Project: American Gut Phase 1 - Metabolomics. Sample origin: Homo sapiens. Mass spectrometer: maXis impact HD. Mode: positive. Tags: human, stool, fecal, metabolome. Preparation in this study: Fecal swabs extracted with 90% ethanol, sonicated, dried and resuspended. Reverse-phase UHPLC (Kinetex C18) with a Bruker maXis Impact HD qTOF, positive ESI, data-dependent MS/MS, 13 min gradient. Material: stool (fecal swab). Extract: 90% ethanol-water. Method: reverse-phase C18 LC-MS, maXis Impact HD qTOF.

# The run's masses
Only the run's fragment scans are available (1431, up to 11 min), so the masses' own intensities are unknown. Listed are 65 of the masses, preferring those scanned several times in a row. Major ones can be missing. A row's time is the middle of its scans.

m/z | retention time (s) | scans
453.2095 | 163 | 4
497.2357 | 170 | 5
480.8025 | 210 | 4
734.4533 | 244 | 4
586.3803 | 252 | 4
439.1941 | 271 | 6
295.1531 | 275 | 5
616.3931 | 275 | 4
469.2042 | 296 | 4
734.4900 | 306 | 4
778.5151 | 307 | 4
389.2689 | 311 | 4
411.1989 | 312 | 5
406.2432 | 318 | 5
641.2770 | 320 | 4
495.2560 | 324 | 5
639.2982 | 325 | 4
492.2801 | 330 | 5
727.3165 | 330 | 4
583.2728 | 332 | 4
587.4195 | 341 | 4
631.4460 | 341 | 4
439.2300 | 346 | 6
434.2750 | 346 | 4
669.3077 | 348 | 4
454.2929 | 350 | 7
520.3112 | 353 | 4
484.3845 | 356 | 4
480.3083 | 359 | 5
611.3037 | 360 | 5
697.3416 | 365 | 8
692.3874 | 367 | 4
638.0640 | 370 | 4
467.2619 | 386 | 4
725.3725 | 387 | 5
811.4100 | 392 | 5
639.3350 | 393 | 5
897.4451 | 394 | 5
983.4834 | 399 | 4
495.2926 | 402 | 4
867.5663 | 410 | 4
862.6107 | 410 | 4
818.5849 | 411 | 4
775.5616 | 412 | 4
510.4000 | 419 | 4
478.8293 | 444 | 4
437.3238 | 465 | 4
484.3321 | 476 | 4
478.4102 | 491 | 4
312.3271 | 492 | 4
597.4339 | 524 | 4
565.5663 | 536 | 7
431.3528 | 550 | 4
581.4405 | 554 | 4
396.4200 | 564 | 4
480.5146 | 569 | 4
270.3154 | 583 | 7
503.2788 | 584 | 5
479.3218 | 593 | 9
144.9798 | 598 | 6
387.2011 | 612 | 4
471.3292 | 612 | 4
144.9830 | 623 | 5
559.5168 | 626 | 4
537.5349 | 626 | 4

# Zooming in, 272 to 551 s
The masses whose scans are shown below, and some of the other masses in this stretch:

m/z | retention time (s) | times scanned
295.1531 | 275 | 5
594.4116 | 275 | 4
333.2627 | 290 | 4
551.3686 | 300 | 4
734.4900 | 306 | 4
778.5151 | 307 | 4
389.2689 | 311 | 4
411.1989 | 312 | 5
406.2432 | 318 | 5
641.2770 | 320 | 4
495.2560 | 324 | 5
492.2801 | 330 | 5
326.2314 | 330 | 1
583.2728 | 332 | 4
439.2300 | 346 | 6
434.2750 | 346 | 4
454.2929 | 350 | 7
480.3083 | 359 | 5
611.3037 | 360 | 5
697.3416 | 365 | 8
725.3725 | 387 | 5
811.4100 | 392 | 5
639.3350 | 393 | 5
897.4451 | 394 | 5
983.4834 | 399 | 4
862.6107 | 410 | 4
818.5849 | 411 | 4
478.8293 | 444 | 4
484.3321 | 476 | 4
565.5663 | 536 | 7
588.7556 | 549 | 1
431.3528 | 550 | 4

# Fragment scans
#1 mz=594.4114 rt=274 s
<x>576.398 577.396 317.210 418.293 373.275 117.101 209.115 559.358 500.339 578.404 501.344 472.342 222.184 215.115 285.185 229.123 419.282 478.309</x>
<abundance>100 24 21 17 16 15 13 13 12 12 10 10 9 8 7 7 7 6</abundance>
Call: Best ion formula, uncertain: C32H56N3O7+. (p = 0.60).
Fragment ions: m/z 117.101 C5H13N2O+ | m/z 209.115 C10H15N3O2+• | m/z 222.184 C14H24NO+ | m/z 285.185 C19H25O2+ | m/z 317.210 C20H29O3+ | m/z 472.342 C29H46NO4+ | m/z 500.339 C30H46NO5+ | m/z 501.344 C30H47NO5+• | m/z 576.398 C32H54N3O6+ (H2O lost)

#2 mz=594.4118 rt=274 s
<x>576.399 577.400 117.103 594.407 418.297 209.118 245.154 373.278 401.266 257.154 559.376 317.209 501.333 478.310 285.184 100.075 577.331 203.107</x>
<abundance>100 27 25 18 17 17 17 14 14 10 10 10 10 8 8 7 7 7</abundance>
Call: Neutral losses: H2O to 576.399, H2O + NH3 to 559.376. Fragments with one fitting formula: 117.103 C5H13N2O+. Candidate ion formulas, none certain: C33H52N7O3+ 0.08.

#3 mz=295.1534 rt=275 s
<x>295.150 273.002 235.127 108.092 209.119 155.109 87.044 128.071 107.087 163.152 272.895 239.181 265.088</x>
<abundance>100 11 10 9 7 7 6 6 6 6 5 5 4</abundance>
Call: Best ion formula, uncertain: C14H24NaO5+. A better scan would help confirm this.

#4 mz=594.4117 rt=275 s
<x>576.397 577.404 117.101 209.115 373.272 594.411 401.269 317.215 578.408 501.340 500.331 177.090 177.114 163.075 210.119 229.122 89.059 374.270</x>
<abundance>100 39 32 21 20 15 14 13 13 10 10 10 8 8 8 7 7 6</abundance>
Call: Fragments with one fitting formula: 117.101 C5H13N2O+, 89.059 C4H9O2+. Candidate ion formulas, none certain: C32H56N3O7+ 0.21.

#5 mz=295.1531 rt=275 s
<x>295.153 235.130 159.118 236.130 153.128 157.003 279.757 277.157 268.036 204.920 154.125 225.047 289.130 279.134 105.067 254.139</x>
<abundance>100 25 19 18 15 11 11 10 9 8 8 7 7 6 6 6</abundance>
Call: Best ion formula, uncertain: C14H24NaO5+. A better scan would help confirm this.

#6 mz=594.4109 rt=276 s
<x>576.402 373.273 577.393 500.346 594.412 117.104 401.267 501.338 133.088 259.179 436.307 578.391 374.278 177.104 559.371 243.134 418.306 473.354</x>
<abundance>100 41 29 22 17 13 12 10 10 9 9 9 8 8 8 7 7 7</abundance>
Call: Neutral losses: H2O to 576.402. Candidate ion formulas, none certain: C32H56N3O7+ 0.48.

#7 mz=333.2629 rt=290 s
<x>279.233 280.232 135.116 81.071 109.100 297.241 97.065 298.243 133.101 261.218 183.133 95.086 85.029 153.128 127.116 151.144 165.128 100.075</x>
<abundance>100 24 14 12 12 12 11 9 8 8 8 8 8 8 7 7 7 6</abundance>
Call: Likely formula C18H36O5 ([M+H]+, ion C18H37O5+). (p = 0.94).
Fragment ions: m/z 85.029 C4H5O2+ | m/z 95.086 C7H11+ | m/z 97.065 C6H9O+ | m/z 109.100 C8H13+ | m/z 133.101 C10H13+ | m/z 135.116 C10H15+ | m/z 153.128 C10H17O+ | m/z 165.128 C11H17O+ | m/z 279.233 C18H31O2+ (3 H2O lost) | m/z 297.241 C18H33O3+ (2 H2O lost)
Ranked candidates for C18H36O5 [M+H]+: 10,11,12-trihydroxyoctadecanoic acid, CCCCCCC(O)C(O)C(O)CCCCCCCCC(=O)O (9%) | 9,11,12-trihydroxyoctadecanoic acid, CCCCCCC(O)C(O)CC(O)CCCCCCCC(=O)O (4%) | 9,10,12-trihydroxyoctadecanoic acid, CCCCCCC(O)CC(O)C(O)CCCCCCCC(=O)O (4%) | Isophloionolic acid, O=C(O)CCCCCCCC(O)C(O)CCCCCCCCO (3%) | none of these (80%)

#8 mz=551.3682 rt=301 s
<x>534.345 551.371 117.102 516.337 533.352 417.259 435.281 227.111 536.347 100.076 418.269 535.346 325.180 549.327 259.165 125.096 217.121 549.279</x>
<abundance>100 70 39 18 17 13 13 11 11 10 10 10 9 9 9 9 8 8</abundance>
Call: Best ion formula, uncertain: C30H51N2O7+. A better scan would help confirm this. (p = 0.74).
Fragment ions: m/z 100.076 C5H10NO+ | m/z 117.102 C5H13N2O+ | m/z 125.096 C8H13O+ | m/z 217.121 C14H17O2+ | m/z 227.111 C8H19O7+ | m/z 259.165 C12H23N2O4+ | m/z 417.259 C20H37N2O7+ | m/z 534.345 C30H48NO7+ (NH3 lost) | m/z 551.371 C30H51N2O7+ (precursor)

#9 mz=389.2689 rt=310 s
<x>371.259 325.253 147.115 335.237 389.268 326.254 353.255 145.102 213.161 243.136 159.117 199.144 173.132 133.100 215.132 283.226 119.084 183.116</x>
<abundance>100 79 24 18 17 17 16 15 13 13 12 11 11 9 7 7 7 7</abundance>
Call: The ion is C24H37O4+. Possibly formed in the source. (p = 1.00).
Fragment ions: m/z 133.100 C10H13+ | m/z 145.102 C11H13+ | m/z 159.117 C12H15+ | m/z 173.132 C13H17+ | m/z 183.116 C14H15+ | m/z 283.226 C17H31O3+ | m/z 325.253 C23H33O+ (CH2O2 + H2O lost) | m/z 335.237 C24H31O+ (3 H2O lost) | m/z 371.259 C24H35O3+ (H2O lost) | m/z 389.268 C24H37O4+ (precursor)

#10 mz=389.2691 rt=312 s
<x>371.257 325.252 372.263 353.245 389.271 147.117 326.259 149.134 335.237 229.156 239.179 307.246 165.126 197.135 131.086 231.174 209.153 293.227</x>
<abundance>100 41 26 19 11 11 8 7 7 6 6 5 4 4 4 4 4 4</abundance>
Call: The ion is C24H37O4+. (p = 1.00). Class: Steroids and steroid derivatives.
Fragment ions: m/z 147.117 C11H15+ | m/z 165.126 C11H17O+ | m/z 239.179 C18H23+ | m/z 325.252 C23H33O+ (CH2O2 + H2O lost) | m/z 335.237 C24H31O+ (3 H2O lost) | m/z 353.245 C24H33O2+ (2 H2O lost) | m/z 371.257 C24H35O3+ (H2O lost) | m/z 372.263 C24H36O3+• | m/z 389.271 C24H37O4+ (precursor)

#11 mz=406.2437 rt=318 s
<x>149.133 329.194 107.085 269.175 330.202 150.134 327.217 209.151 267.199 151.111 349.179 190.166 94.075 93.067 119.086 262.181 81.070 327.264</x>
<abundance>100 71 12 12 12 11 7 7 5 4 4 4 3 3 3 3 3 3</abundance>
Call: Likely formula C19H32O8 ([M+NH4]+, ion C19H36NO8+). (p = 0.95).
Fragment ions: m/z 107.085 C8H11+ | m/z 149.133 C11H17+ | m/z 269.175 C15H25O4+ | m/z 327.217 C18H31O5+ (CH5NO3 lost) | m/z 329.194 C17H29O6+ (C2H7NO2 lost)

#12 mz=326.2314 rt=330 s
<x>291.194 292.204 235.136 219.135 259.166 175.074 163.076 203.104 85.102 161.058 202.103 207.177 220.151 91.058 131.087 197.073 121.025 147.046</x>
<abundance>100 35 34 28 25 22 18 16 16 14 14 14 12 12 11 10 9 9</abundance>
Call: Neutral losses: H2O + NH3 to 291.194. Fragments with one fitting formula: 85.102 C6H13+.

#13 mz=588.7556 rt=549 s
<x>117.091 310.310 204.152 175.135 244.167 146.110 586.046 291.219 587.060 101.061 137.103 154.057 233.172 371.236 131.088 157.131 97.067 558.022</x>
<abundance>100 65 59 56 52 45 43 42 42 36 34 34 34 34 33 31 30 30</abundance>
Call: Fragments with one fitting formula: 117.091 C6H13O2+.

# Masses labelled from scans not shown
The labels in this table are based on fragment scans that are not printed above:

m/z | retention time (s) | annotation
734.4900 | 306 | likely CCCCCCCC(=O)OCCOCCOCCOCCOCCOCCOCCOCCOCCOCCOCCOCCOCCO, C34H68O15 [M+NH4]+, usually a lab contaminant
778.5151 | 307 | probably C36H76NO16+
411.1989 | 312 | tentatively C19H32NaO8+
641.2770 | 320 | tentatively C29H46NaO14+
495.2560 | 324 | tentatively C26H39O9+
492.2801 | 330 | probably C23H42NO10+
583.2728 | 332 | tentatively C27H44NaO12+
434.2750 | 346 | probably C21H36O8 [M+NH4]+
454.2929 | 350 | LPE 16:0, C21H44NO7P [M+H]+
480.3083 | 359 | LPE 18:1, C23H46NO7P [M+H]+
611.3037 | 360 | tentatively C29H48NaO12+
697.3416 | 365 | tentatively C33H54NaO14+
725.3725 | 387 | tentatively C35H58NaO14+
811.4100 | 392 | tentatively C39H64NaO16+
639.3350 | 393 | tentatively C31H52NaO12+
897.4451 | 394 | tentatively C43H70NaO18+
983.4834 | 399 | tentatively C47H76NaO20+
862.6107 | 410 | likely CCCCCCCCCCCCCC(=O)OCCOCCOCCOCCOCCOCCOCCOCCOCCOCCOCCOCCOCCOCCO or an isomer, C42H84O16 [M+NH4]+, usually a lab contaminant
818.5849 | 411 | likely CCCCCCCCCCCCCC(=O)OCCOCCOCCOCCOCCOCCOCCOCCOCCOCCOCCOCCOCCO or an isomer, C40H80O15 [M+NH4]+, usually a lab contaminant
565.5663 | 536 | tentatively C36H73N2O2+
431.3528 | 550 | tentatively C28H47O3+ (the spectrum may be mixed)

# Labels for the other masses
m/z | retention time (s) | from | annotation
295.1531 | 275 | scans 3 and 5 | tentatively C14H24NaO5+
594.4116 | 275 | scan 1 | tentatively C32H56N3O7+
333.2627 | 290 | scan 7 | probably C18H36O5 [M+H]+
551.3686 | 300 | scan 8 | tentatively C30H51N2O7+
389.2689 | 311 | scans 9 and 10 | C24H37O4+
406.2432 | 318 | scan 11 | probably C19H32O8 [M+NH4]+
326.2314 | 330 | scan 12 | not assigned
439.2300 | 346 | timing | probably [M+Na]+ of the molecule that gives 434.2750 (C21H36O8)
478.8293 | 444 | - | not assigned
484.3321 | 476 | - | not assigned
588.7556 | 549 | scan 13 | not assigned

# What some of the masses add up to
- At 346 s, 2 masses probably come from one molecule, C21H36O8: 434.2750 [M+NH4]+ and 439.2300 [M+Na]+.